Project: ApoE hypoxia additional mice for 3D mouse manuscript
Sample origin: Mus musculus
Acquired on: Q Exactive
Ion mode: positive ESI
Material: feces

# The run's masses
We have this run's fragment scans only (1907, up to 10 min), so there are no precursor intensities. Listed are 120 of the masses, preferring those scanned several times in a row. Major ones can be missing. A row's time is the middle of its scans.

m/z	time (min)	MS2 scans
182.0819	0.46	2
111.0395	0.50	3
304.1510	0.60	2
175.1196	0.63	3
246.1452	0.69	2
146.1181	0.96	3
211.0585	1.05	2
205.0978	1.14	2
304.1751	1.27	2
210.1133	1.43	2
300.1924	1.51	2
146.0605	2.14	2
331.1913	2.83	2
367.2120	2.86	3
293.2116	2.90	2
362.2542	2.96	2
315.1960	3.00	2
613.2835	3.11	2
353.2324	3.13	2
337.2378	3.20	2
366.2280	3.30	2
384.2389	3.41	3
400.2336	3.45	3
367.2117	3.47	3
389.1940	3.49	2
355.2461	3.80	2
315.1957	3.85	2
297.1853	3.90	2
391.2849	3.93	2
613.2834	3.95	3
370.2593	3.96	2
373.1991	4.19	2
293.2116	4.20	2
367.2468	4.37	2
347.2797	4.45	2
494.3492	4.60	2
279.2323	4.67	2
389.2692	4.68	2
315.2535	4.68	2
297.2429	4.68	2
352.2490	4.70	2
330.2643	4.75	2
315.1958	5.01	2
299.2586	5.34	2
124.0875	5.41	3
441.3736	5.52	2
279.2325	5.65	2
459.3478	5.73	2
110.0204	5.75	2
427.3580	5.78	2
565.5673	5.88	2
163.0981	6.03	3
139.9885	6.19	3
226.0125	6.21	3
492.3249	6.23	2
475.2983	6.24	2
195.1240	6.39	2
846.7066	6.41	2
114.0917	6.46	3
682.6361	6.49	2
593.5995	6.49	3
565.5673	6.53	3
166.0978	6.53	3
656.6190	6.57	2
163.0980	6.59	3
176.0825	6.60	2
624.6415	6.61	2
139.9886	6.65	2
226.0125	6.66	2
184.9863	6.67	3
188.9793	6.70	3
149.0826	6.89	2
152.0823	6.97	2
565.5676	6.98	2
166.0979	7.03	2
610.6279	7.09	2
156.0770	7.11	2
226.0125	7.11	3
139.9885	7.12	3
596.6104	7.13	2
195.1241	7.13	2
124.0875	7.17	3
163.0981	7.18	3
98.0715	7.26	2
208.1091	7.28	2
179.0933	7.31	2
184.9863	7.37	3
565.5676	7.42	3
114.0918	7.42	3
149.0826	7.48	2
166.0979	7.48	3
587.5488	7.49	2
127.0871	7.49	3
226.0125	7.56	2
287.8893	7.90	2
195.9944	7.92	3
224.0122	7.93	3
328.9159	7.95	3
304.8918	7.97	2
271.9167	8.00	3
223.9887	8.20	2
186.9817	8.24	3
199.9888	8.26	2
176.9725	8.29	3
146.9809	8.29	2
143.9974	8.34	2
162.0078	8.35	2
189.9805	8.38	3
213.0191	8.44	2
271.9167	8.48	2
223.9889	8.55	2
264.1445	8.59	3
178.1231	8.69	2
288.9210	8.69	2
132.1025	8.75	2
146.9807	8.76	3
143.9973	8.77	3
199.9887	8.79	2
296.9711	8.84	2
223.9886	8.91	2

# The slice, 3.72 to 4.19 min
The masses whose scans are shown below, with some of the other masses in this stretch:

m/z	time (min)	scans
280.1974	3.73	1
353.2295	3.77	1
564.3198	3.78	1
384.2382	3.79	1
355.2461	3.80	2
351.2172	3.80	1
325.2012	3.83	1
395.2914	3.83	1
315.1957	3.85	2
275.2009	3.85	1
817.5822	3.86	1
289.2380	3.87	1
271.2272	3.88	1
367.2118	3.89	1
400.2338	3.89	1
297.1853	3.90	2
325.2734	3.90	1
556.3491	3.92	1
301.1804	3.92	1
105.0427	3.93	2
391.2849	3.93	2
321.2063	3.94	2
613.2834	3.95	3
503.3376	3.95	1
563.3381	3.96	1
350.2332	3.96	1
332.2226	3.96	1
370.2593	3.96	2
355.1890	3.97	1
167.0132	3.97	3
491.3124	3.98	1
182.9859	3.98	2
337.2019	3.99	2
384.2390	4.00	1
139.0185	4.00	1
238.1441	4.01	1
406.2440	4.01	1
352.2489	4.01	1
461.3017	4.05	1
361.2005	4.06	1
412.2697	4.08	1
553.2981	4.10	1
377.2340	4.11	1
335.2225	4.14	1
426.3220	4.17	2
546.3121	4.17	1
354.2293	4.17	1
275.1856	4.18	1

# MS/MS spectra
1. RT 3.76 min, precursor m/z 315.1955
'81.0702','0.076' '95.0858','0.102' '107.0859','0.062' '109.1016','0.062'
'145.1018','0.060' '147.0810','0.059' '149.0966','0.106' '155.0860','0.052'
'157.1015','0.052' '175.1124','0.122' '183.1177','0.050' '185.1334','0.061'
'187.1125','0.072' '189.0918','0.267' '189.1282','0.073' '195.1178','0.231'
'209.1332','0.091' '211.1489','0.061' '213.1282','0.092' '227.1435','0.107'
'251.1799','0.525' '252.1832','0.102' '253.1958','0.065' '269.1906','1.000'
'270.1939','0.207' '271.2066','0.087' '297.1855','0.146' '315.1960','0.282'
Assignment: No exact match. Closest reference: 7-hydroxy-1,4a-dimethyl-9-oxo-7-propan-2-yl-2,3,4,4b,5,6,10,10a-octahydrophenanthrene-1-carboxylic acid, CC(C)C1(O)C=C2C(=O)CC3C(C)(C(=O)O)CCCC3(C)C2CC1 ([M+H-H2O]+ 317.2111), shifted by -2.0157 (-H2). That gives C20H27O3+. The formula is firmer than the structure.
Peak assignments:
81.0702 C6H9+
95.0858 C7H11+
107.0859 C8H11+
109.1016 C8H13+
145.1018 C11H13+
147.0810 C10H11O+
149.0966 C10H13O+
157.1015 C12H13+
175.1124 C12H15O+
185.1334 C14H17+
187.1125 C13H15O+
189.1282 C13H17O+
195.1178 C15H15+
209.1332 C16H17+
211.1489 C16H19+
213.1282 C15H17O+
227.1435 C16H19O+
251.1799 C19H23+
253.1958 C19H25+
269.1906 C19H25O+
271.2066 C19H27O+
297.1855 C20H25O2+
315.1960 C20H27O3+ precursor

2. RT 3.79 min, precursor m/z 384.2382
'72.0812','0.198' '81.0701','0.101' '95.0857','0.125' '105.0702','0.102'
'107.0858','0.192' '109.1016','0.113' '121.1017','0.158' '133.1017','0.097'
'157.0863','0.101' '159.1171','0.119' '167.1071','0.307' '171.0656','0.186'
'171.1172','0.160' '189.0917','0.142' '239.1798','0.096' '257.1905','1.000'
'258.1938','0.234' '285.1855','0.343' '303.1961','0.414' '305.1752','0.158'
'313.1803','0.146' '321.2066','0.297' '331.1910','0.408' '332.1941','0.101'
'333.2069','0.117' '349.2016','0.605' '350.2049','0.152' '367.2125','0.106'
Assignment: Likely formula C20H30O6 ([M+NH4]+, ion C20H34NO6+).
Peak assignments:
81.0701 C6H9+
95.0857 C7H11+
105.0702 C8H9+
107.0858 C8H11+
109.1016 C8H13+
133.1017 C10H13+
157.0863 C8H13O3+
159.1171 C12H15+
167.1071 C10H15O2+
171.0656 C8H11O4+
171.1172 C13H15+
189.0917 C12H13O2+
239.1798 C18H23+
257.1905 C18H25O+
285.1855 C19H25O2+
303.1961 C19H27O3+
305.1752 C18H25O4+
313.1803 C20H25O3+
321.2066 C19H29O4+
331.1910 C20H27O4+
349.2016 C20H29O5+
367.2125 C20H31O6+

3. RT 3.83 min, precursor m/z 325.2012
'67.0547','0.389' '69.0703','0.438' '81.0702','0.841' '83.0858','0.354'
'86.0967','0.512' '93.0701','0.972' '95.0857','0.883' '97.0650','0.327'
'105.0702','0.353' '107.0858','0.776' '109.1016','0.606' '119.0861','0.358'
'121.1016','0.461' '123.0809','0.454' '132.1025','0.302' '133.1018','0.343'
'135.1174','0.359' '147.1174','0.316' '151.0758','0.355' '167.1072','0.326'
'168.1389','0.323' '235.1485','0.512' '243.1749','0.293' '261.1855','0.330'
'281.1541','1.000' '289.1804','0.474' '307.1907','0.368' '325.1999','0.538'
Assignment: Losses from the precursor: H2O to 307.1907, 2 H2O to 289.1804, CH2O2 + H2O to 261.1855. Low-mass fragments fit 168.1389 C10H18NO+, 147.1174 C11H15+, 135.1174 C10H15+, 133.1018 C10H13+, 132.1025 C6H14NO2+, 123.0809 C8H11O+, 119.0861 C9H11+, 109.1016 C8H13+, 107.0858 C8H11+, 105.0702 C8H9+, 97.0650 C6H9O+, 95.0857 C7H11+, 93.0701 C7H9+, 86.0967 C5H12N+, 83.0858 C6H11+, 81.0702 C6H9+, 69.0703 C5H9+, 67.0547 C5H7+.

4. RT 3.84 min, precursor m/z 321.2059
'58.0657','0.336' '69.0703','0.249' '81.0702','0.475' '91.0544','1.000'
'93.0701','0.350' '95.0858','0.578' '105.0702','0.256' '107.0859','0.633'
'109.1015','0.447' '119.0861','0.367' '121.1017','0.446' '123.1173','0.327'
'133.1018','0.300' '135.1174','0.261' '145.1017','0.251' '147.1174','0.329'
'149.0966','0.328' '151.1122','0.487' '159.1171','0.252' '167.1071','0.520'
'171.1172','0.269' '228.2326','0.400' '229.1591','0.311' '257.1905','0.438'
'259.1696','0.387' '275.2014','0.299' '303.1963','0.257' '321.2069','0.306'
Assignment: Tentative composition C19H29O4+.
Peak assignments:
69.0703 C5H9+
81.0702 C6H9+
91.0544 C7H7+
93.0701 C7H9+
95.0858 C7H11+
105.0702 C8H9+
107.0859 C8H11+
109.1015 C8H13+
119.0861 C9H11+
123.1173 C9H15+
133.1018 C10H13+
135.1174 C10H15+
145.1017 C11H13+
147.1174 C11H15+
149.0966 C10H13O+
151.1122 C10H15O+
159.1171 C12H15+
167.1071 C10H15O2+
171.1172 C13H15+
229.1591 C16H21O+
257.1905 C18H25O+
259.1696 C17H23O2+
275.2014 C18H27O2+
303.1963 C19H27O3+
321.2069 C19H29O4+ precursor

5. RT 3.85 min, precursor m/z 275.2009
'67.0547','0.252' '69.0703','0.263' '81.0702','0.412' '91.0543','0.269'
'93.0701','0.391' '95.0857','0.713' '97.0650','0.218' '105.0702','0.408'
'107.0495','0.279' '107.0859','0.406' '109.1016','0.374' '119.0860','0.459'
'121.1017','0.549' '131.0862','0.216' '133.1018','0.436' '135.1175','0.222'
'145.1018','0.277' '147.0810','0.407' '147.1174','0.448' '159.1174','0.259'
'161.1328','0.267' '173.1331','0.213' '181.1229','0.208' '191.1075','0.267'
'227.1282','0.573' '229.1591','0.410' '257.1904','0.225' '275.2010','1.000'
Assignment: Ion formula C18H27O2+; adduct and structure open.
Peak assignments:
67.0547 C5H7+
69.0703 C5H9+
81.0702 C6H9+
91.0543 C7H7+
93.0701 C7H9+
95.0857 C7H11+
97.0650 C6H9O+
105.0702 C8H9+
107.0495 C7H7O+
107.0859 C8H11+
109.1016 C8H13+
119.0860 C9H11+
131.0862 C10H11+
133.1018 C10H13+
135.1175 C10H15+
145.1018 C11H13+
147.0810 C10H11O+
147.1174 C11H15+
159.1174 C12H15+
161.1328 C12H17+
173.1331 C13H17+
181.1229 C11H17O2+
191.1075 C12H15O2+
229.1591 C16H21O+
257.1904 C18H25O+
275.2010 C18H27O2+ precursor

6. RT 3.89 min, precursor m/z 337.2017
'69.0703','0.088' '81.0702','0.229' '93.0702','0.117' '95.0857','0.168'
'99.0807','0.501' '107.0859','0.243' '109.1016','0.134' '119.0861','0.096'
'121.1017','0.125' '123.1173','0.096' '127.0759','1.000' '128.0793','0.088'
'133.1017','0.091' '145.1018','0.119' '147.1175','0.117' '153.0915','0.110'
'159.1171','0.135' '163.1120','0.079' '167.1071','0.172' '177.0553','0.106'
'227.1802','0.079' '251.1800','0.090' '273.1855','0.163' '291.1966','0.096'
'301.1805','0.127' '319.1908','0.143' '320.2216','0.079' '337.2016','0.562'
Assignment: Tentative composition C19H29O5+.
Peak assignments:
69.0703 C5H9+
81.0702 C6H9+
93.0702 C7H9+
95.0857 C7H11+
99.0807 C6H11O+
107.0859 C8H11+
109.1016 C8H13+
119.0861 C9H11+
123.1173 C9H15+
127.0759 C7H11O2+
133.1017 C10H13+
145.1018 C11H13+
147.1175 C11H15+
153.0915 C9H13O2+
159.1171 C12H15+
163.1120 C11H15O+
167.1071 C10H15O2+
177.0553 C10H9O3+
227.1802 C17H23+
273.1855 C18H25O2+
291.1966 C18H27O3+
301.1805 C19H25O3+
319.1908 C19H27O4+
337.2016 C19H29O5+ precursor

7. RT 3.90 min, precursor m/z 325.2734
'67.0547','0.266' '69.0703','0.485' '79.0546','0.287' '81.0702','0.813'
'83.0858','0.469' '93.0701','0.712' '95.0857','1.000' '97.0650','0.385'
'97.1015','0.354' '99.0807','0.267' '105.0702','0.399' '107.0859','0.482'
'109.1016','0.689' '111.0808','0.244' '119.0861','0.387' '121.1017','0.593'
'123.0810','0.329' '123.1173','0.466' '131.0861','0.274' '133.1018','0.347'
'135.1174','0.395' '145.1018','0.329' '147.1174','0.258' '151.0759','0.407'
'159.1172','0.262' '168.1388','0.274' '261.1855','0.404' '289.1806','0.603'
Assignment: Ion formula C20H37O3+; adduct and structure open.
Peak assignments:
67.0547 C5H7+
69.0703 C5H9+
79.0546 C6H7+
81.0702 C6H9+
83.0858 C6H11+
93.0701 C7H9+
95.0857 C7H11+
97.0650 C6H9O+
97.1015 C7H13+
99.0807 C6H11O+
105.0702 C8H9+
107.0859 C8H11+
109.1016 C8H13+
111.0808 C7H11O+
119.0861 C9H11+
123.0810 C8H11O+
123.1173 C9H15+
131.0861 C10H11+
133.1018 C10H13+
135.1174 C10H15+
145.1018 C11H13+
147.1174 C11H15+
151.0759 C9H11O2+
159.1172 C12H15+

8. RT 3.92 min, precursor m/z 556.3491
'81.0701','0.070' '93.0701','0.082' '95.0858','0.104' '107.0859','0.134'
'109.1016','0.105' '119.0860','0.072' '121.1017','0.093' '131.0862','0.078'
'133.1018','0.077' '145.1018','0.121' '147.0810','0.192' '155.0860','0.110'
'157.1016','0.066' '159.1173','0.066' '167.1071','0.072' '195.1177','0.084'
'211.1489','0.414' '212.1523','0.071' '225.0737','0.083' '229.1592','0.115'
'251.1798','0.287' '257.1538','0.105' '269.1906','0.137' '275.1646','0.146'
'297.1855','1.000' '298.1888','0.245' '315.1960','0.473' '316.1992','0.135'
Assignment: Tentative composition C29H50NO9+.
Peak assignments:
81.0701 C6H9+
93.0701 C7H9+
95.0858 C7H11+
107.0859 C8H11+
109.1016 C8H13+
119.0860 C9H11+
131.0862 C10H11+
133.1018 C10H13+
145.1018 C11H13+
147.0810 C10H11O+
155.0860 C12H11+
157.1016 C12H13+
159.1173 C12H15+
167.1071 C10H15O2+
195.1177 C15H15+
211.1489 C16H19+
229.1592 C16H21O+
251.1798 C19H23+
257.1538 C17H21O2+
269.1906 C19H25O+
275.1646 C17H23O3+
297.1855 C20H25O2+

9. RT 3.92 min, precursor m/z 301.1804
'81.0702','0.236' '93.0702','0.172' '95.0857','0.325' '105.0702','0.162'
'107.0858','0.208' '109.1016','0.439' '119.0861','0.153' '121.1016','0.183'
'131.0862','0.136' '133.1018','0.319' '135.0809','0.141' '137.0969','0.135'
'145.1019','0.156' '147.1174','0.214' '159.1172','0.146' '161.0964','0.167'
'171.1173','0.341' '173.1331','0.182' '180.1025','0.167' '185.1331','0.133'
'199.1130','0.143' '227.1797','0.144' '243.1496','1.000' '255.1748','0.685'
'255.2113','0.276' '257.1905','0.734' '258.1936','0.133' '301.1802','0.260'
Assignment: Ion formula C19H25O3+; adduct and structure open.
Peak assignments:
81.0702 C6H9+
93.0702 C7H9+
95.0857 C7H11+
105.0702 C8H9+
107.0858 C8H11+
109.1016 C8H13+
119.0861 C9H11+
131.0862 C10H11+
133.1018 C10H13+
135.0809 C9H11O+
137.0969 C9H13O+
145.1019 C11H13+
147.1174 C11H15+
159.1172 C12H15+
161.0964 C11H13O+
171.1173 C13H15+
173.1331 C13H17+
185.1331 C14H17+
199.1130 C14H15O+
227.1797 C17H23+
255.1748 C18H23O+
257.1905 C18H25O+
301.1802 C19H25O3+ precursor

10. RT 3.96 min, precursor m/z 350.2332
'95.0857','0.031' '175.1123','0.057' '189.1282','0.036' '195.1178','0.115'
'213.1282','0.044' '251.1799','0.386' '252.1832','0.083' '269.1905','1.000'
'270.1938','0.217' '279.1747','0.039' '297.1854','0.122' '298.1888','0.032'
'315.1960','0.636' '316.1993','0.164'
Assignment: [M+NH4]+ of C20H28O4; a weak lead is CC(C)(O)c1ccc2c(c1)C(O)CC1C(C)(C(=O)O)CCCC21C or something close to it.
Peak assignments:
175.1123 C12H15O+
251.1799 C19H23+
269.1905 C19H25O+
297.1854 C20H25O2+
315.1960 C20H27O3+
Structure candidates for C20H28O4 [M+NH4]+, most likely first:
CC(C)(O)c1ccc2c(c1)C(O)CC1C(C)(C(=O)O)CCCC21C (0.28)
CC(CO)c1ccc2c(c1)C(O)CC1C(C)(C(=O)O)CCCC21C (0.12)
1beta,7beta-Dihydroxydehydroabietic acid, CC(C)c1ccc2c(c1)C(O)CC1C(C)(C(=O)O)CCC(O)C21C (0.05)
CC(C)(O)c1ccc2c(c1)CCC1C(C)(C(=O)O)CCC(O)C21C (0.03)
CC(O)(CO)c1ccc2c(c1)CCC1C(C)(C(=O)O)CCCC21C (0.03)
not listed (0.49)

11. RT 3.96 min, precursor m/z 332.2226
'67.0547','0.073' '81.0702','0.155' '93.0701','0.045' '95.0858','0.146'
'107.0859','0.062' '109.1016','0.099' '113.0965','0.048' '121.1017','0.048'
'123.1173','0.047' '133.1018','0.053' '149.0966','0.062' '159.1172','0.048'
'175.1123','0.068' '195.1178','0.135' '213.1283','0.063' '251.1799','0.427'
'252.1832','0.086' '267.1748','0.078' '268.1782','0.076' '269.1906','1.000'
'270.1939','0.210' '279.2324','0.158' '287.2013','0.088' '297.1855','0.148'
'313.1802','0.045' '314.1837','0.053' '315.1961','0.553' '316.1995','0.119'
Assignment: Likely formula C20H26O3 ([M+NH4]+, ion C20H30NO3+).
Peak assignments:
67.0547 C5H7+
81.0702 C6H9+
93.0701 C7H9+
95.0858 C7H11+
107.0859 C8H11+
109.1016 C8H13+
113.0965 C7H13O+
123.1173 C9H15+
133.1018 C10H13+
149.0966 C10H13O+
159.1172 C12H15+
175.1123 C12H15O+
213.1283 C15H17O+
251.1799 C19H23+
267.1748 C19H23O+
269.1906 C19H25O+
287.2013 C19H27O2+
297.1855 C20H25O2+
315.1961 C20H27O3+

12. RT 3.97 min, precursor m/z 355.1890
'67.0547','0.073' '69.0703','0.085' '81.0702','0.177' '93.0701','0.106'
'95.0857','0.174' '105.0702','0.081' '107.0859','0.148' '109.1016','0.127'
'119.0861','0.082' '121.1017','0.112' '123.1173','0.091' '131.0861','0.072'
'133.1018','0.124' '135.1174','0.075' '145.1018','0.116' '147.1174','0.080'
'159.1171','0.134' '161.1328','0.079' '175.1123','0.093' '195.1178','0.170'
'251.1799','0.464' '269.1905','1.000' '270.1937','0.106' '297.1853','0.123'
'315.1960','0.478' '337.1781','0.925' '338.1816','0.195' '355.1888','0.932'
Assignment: Elutes with scan 10, and the two masses fit one molecule, C20H28O4, as [M+NH4]+ there and [M+Na]+ here. That would make the ion C20H28NaO4+.
Peak assignments:
67.0547 C5H7+
69.0703 C5H9+
81.0702 C6H9+
93.0701 C7H9+
95.0857 C7H11+
105.0702 C8H9+
107.0859 C8H11+
109.1016 C8H13+
119.0861 C9H11+
123.1173 C9H15+
131.0861 C10H11+
133.1018 C10H13+
135.1174 C10H15+
145.1018 C11H13+
147.1174 C11H15+
159.1171 C12H15+
161.1328 C12H17+
175.1123 C12H15O+
195.1178 C15H15+
251.1799 C19H23+
269.1905 C19H25O+
297.1853 C20H25O2+
315.1960 C20H27O3+
337.1781 C20H26NaO3+
355.1888 C20H28NaO4+ precursor

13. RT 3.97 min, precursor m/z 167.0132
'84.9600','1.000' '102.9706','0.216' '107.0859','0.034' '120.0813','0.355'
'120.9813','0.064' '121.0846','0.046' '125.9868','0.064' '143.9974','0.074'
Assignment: Likely calcium adduct ion: CaC5H7N2O2+. A better scan would help confirm this.

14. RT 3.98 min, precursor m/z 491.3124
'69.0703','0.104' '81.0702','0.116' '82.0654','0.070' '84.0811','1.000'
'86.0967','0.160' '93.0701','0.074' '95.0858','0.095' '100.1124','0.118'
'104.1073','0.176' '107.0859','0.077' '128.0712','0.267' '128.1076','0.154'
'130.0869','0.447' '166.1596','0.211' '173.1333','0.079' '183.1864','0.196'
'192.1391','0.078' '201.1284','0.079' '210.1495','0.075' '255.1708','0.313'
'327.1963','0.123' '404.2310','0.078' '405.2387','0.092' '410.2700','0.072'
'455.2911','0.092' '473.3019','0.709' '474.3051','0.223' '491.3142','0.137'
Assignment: Tentative composition C27H43N2O6+.
Peak assignments:
69.0703 C5H9+
81.0702 C6H9+
82.0654 C5H8N+
84.0811 C5H10N+
86.0967 C5H12N+
93.0701 C7H9+
95.0858 C7H11+
100.1124 C6H14N+
104.1073 C5H14NO+
107.0859 C8H11+
128.0712 C6H10NO2+
128.1076 C7H14NO+
130.0869 C6H12NO2+
166.1596 C11H20N+
173.1333 C13H17+
183.1864 C11H23N2+
192.1391 C12H18NO+
201.1284 C14H17O+
210.1495 C12H20NO2+
255.1708 C13H23N2O3+
327.1963 C21H27O3+
405.2387 C22H33N2O5+
410.2700 C26H36NO3+
455.2911 C27H39N2O4+
473.3019 C27H41N2O5+
491.3142 C27H43N2O6+ precursor

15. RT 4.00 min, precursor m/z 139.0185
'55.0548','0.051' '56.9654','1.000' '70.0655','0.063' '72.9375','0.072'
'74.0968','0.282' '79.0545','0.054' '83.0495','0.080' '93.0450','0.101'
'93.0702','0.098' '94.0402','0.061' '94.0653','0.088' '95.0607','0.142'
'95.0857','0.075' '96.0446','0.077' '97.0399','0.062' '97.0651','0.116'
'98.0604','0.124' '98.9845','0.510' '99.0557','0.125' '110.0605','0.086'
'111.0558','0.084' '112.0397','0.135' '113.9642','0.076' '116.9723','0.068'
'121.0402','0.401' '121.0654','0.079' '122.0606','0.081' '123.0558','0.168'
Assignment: Low-mass fragments fit 94.0402 C4H4N3+, 93.0450 C5H5N2+.

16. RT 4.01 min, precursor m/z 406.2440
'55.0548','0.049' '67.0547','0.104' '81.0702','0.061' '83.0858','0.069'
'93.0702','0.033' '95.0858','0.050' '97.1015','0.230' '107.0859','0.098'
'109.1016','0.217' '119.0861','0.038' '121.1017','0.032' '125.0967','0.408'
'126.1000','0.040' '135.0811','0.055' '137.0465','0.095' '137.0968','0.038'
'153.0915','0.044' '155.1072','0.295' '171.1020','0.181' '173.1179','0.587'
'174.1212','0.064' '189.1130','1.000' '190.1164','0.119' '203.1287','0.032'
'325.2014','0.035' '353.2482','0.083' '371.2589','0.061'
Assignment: Likely formula C19H32O8 ([M+NH4]+, ion C19H36NO8+). Likely class: Fatty Acyls.
Peak assignments:
55.0548 C4H7+
67.0547 C5H7+
81.0702 C6H9+
83.0858 C6H11+
95.0858 C7H11+
97.1015 C7H13+
107.0859 C8H11+
109.1016 C8H13+
125.0967 C8H13O+
135.0811 C9H11O+
153.0915 C9H13O2+
155.1072 C9H15O2+
171.1020 C9H15O3+
173.1179 C9H17O3+
189.1130 C9H17O4+
Structure candidates for C19H32O8 [M+NH4]+, most likely first:
9-(8-carboxyoctanoyloxymethoxy)-9-oxononanoic acid, O=C(O)CCCCCCCC(=O)OCOC(=O)CCCCCCCC(=O)O (0.20)
O=C(O)CCCCCCCC(=O)OC(CCCCCCCC(=O)O)C(=O)O (in silico) (0.03)
not listed (0.77)

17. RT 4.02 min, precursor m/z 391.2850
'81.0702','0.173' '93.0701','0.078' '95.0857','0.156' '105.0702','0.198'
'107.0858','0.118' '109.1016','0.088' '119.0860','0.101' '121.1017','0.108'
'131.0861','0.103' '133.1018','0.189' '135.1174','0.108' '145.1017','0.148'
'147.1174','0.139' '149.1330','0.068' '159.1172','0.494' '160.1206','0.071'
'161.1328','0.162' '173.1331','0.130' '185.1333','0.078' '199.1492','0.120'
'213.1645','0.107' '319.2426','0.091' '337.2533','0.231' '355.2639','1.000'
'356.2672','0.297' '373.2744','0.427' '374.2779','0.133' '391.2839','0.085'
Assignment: [M+H-H2O]+ of C24H40O5; probably cholic acid, CC(CCC(=O)O)C1CCC2C3C(O)CC4CC(O)CCC4(C)C3CC(O)C12C or a near isomer. Likely class: Steroids and steroid derivatives.
Peak assignments:
81.0702 C6H9+
93.0701 C7H9+
95.0857 C7H11+
105.0702 C8H9+
107.0858 C8H11+
109.1016 C8H13+
119.0860 C9H11+
131.0861 C10H11+
133.1018 C10H13+
135.1174 C10H15+
145.1017 C11H13+
147.1174 C11H15+
149.1330 C11H17+
159.1172 C12H15+
161.1328 C12H17+
173.1331 C13H17+
185.1333 C14H17+
199.1492 C15H19+
213.1645 C16H21+
319.2426 C24H31+
337.2533 C24H33O+
355.2639 C24H35O2+
373.2744 C24H37O3+
391.2839 C24H39O4+ precursor
Structure candidates, most likely first:
cholic acid, CC(CCC(=O)O)C1CCC2C3C(O)CC4CC(O)CCC4(C)C3CC(O)C12C as [M+H-H2O]+ (0.35)
CC(CCC(=O)O)C1CCC2C3CCC4CC(O)CCC4(C)C34OC4CC12C as [M+H]+ (0.04)
3beta-Hydroxy-11-oxo-5beta-cholan-24-oic Acid, CC(CCC(=O)O)C1CCC2C3CCC4CC(O)CCC4(C)C3C(=O)CC12C as [M+H]+ (0.04)
CC(CCC(=O)O)C1CCC2C3C(O)CC4CC(O)CCC4(C)C3C(O)CC12C as [M+H-H2O]+ (0.04)
3alpha,12alpha,15alpha-Trihydroxy-5beta-cholan-24-oic Acid, CC(CCC(=O)O)C1CC(O)C2C3CCC4CC(O)CCC4(C)C3CC(O)C12C as [M+H-H2O]+ (0.04)
not listed (0.49)

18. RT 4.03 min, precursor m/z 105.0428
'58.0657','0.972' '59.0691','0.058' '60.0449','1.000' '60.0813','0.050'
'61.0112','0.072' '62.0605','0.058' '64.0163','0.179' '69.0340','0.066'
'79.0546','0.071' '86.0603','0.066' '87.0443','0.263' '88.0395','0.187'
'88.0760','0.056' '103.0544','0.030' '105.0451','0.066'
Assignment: Tentative composition C4H6N2Na+. This ion alone may not settle the call. Some main peaks are unassigned, so the spectrum may be mixed.

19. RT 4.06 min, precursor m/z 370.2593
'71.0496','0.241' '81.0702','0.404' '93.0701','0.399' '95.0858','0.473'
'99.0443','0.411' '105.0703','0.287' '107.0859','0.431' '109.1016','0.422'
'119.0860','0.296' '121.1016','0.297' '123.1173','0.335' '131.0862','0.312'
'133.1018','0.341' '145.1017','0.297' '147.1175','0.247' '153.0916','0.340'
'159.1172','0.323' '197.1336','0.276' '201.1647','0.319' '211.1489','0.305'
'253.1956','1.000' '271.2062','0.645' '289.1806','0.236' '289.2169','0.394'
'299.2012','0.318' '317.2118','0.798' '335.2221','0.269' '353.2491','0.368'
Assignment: Tentative composition C20H36NO5+.
Peak assignments:
71.0496 C4H7O+
81.0702 C6H9+
93.0701 C7H9+
95.0858 C7H11+
99.0443 C5H7O2+
105.0703 C8H9+
107.0859 C8H11+
109.1016 C8H13+
119.0860 C9H11+
123.1173 C9H15+
131.0862 C10H11+
133.1018 C10H13+
145.1017 C11H13+
147.1175 C11H15+
153.0916 C9H13O2+
159.1172 C12H15+
197.1336 C15H17+
201.1647 C15H21+
253.1956 C19H25+
271.2062 C19H27O+
289.1806 C18H25O3+
289.2169 C19H29O2+
299.2012 C20H27O2+
317.2118 C20H29O3+
335.2221 C20H31O4+

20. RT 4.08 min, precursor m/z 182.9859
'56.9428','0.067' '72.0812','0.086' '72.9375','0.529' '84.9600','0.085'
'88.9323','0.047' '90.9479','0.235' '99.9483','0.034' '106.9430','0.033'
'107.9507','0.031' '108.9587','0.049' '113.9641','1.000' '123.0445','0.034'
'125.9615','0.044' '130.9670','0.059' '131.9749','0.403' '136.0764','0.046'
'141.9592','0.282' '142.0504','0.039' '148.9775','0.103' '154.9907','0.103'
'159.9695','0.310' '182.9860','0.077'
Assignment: Reads as inorganic or metal-containing ion.

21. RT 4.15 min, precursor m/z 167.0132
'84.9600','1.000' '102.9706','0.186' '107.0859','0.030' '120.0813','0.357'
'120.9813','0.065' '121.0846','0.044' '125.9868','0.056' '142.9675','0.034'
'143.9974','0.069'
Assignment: Likely calcium adduct ion: CaC5H7N2O2+. A better scan would help confirm this.

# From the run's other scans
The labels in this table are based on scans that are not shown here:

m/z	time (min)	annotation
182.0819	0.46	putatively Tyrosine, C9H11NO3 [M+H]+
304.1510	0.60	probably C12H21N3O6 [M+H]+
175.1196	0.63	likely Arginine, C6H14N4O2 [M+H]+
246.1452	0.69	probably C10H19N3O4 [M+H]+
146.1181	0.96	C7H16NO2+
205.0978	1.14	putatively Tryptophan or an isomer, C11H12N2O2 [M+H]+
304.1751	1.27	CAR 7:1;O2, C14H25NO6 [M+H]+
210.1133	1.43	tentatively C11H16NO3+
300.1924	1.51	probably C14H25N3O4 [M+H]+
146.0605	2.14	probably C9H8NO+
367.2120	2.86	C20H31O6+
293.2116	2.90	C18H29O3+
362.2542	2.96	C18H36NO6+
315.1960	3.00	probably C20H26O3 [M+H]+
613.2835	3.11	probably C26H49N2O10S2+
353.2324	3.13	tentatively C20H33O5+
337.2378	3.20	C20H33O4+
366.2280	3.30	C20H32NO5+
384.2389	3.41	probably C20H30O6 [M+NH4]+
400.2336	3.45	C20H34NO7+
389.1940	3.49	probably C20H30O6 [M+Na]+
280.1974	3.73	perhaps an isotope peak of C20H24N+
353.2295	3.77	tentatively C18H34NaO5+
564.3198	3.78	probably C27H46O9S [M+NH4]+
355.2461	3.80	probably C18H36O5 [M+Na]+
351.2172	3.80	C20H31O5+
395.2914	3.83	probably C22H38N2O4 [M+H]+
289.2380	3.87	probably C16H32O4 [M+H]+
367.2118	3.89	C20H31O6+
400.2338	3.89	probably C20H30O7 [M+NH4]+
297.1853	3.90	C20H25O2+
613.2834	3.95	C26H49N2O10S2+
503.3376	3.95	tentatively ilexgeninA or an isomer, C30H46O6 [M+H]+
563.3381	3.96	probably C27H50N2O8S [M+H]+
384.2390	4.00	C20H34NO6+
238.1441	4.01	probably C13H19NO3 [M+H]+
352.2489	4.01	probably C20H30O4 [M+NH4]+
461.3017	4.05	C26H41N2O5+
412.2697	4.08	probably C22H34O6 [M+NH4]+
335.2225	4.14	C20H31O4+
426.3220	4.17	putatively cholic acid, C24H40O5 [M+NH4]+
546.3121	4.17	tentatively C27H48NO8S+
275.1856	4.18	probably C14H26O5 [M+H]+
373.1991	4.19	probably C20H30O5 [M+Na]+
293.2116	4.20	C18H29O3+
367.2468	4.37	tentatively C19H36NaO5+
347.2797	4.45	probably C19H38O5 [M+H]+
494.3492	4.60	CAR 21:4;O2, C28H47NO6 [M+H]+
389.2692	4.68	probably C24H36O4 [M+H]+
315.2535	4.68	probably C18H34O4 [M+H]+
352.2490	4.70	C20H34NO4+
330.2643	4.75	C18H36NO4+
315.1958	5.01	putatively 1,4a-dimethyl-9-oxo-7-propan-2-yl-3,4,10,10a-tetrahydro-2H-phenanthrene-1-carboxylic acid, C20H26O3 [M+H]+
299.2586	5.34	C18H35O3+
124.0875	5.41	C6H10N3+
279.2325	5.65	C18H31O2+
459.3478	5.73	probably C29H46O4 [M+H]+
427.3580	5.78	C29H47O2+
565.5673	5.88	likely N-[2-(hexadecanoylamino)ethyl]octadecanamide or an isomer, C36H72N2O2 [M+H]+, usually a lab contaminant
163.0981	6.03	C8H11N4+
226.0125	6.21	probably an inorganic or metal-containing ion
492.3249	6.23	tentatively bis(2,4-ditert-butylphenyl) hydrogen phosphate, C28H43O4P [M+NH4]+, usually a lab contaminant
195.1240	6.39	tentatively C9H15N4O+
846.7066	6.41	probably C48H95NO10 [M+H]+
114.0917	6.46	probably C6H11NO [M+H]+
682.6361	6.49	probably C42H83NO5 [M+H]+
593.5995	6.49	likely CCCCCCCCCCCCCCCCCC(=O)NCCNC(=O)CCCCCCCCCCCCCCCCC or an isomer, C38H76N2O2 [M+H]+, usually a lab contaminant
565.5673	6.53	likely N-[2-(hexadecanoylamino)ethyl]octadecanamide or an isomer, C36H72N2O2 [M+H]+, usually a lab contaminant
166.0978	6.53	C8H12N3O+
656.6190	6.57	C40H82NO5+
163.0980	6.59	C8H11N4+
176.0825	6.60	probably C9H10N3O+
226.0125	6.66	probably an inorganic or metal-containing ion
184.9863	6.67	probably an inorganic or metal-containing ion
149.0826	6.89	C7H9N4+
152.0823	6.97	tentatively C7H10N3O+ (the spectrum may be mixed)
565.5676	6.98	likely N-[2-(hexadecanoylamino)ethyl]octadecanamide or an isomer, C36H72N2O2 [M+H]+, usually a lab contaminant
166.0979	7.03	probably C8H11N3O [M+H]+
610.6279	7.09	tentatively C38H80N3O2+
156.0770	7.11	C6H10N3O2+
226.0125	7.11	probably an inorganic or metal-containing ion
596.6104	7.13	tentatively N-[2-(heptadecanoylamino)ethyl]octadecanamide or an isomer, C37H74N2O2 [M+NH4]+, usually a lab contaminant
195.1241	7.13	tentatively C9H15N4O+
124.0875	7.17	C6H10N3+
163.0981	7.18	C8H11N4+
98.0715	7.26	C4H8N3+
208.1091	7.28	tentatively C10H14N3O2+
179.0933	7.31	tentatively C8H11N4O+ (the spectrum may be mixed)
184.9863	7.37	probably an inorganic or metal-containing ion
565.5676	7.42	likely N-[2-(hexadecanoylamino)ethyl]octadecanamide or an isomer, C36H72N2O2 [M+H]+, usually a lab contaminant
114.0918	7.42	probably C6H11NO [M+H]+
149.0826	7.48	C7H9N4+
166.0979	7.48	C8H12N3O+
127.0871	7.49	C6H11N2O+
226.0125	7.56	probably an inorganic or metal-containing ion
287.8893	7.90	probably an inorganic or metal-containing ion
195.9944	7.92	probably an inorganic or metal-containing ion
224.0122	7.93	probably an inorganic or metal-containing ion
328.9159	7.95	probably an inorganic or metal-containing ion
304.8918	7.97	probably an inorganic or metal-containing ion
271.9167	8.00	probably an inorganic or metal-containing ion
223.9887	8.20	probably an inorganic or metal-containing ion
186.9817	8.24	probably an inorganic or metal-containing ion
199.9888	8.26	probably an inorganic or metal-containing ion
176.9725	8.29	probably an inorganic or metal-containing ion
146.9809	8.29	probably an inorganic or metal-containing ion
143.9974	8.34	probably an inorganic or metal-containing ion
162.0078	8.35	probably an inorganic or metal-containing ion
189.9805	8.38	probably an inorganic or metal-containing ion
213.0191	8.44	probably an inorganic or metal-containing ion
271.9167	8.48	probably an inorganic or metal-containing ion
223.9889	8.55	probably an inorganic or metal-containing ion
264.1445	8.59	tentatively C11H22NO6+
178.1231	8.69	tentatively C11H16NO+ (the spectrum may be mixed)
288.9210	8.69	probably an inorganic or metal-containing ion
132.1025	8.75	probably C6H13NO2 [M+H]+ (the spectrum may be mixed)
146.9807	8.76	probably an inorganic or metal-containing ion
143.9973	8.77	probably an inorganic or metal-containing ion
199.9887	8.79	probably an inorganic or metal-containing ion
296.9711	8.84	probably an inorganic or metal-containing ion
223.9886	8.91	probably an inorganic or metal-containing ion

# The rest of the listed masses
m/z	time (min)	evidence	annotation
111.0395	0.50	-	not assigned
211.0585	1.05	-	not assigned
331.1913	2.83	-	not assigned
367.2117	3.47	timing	probably [M+H]+ of the molecule that gives 384.2389 (C20H30O6)
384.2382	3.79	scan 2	probably C20H30O6 [M+NH4]+
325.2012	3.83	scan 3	not assigned
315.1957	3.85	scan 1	C20H27O3+
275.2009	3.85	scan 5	C18H27O2+
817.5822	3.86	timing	probably [2M+H]+ of the molecule that gives 391.2849 (likely cholic acid or an isomer)
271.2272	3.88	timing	probably [M+H-H2O]+ of the molecule that gives 289.2380 (C16H32O4)
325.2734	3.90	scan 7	C20H37O3+
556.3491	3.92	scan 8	tentatively C29H50NO9+
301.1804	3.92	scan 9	C19H25O3+
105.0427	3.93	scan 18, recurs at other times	tentatively C4H6N2Na+ (the spectrum may be mixed) (perhaps background, or a peak's tail)
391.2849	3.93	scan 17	likely cholic acid or an isomer, C24H40O5 [M+H-H2O]+
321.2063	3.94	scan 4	tentatively C19H29O4+
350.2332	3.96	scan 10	tentatively CC(C)(O)c1ccc2c(c1)C(O)CC1C(C)(C(=O)O)CCCC21C or an isomer, C20H28O4 [M+NH4]+
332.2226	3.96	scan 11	probably C20H26O3 [M+NH4]+
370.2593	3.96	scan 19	tentatively C20H36NO5+
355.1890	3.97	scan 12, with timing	probably [M+Na]+ of the molecule that gives 350.2332 (C20H28O4)
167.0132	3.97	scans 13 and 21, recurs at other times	probably a calcium adduct ion (perhaps background, or a peak's tail)
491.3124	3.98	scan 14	tentatively C27H43N2O6+
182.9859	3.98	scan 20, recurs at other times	probably an inorganic or metal-containing ion (perhaps background, or a peak's tail)
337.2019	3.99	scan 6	tentatively C19H29O5+
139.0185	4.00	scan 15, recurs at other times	not assigned (perhaps background, or a peak's tail)
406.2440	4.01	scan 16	probably C19H32O8 [M+NH4]+
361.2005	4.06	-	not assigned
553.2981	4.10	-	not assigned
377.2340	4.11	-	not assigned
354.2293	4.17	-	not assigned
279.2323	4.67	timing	probably [M+H-2H2O]+ of the molecule that gives 315.2535 (C18H34O4)
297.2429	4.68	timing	probably [M+H-H2O]+ of the molecule that gives 315.2535 (C18H34O4)
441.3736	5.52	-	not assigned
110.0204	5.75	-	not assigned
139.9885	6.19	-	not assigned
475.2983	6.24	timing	probably [M+H]+ of the molecule that gives 492.3249 (C28H43O4P), usually a lab contaminant
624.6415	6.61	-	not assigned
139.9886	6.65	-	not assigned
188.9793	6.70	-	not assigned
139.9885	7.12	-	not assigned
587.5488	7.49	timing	probably [M+Na]+ of the molecule that gives 565.5676 (likely N-[2-(hexadecanoylamino)ethyl]octadecanamide or an isomer), usually a lab contaminant

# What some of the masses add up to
- At 3.41 min, 2 masses probably come from one molecule, C20H30O6: 384.2389 [M+NH4]+ and 367.2117 [M+H]+.
- At 3.87 min, 2 masses probably come from one molecule, C16H32O4: 289.2380 [M+H]+ and 271.2272 [M+H-H2O]+.
- At 3.93 min, 2 masses probably come from one molecule, likely cholic acid or an isomer (C24H40O5): 391.2849 [M+H-H2O]+ and 817.5822 [2M+H]+.
- At 3.96 min, 2 masses probably come from one molecule, tentatively CC(C)(O)c1ccc2c(c1)C(O)CC1C(C)(C(=O)O)CCCC21C or an isomer (C20H28O4): 350.2332 [M+NH4]+ and 355.1890 [M+Na]+.
- At 4.68 min, 3 masses probably come from one molecule, C18H34O4: 315.2535 [M+H]+, 297.2429 [M+H-H2O]+ and 279.2323 [M+H-2H2O]+.
- At 6.23 min, 2 masses probably come from one molecule, tentatively bis(2,4-ditert-butylphenyl) hydrogen phosphate (C28H43O4P), usually a lab contaminant: 492.3249 [M+NH4]+ and 475.2983 [M+H]+.
- At 7.42 min, 2 masses probably come from one molecule, likely N-[2-(hexadecanoylamino)ethyl]octadecanamide or an isomer (C36H72N2O2), usually a lab contaminant: 565.5676 [M+H]+ and 587.5488 [M+Na]+.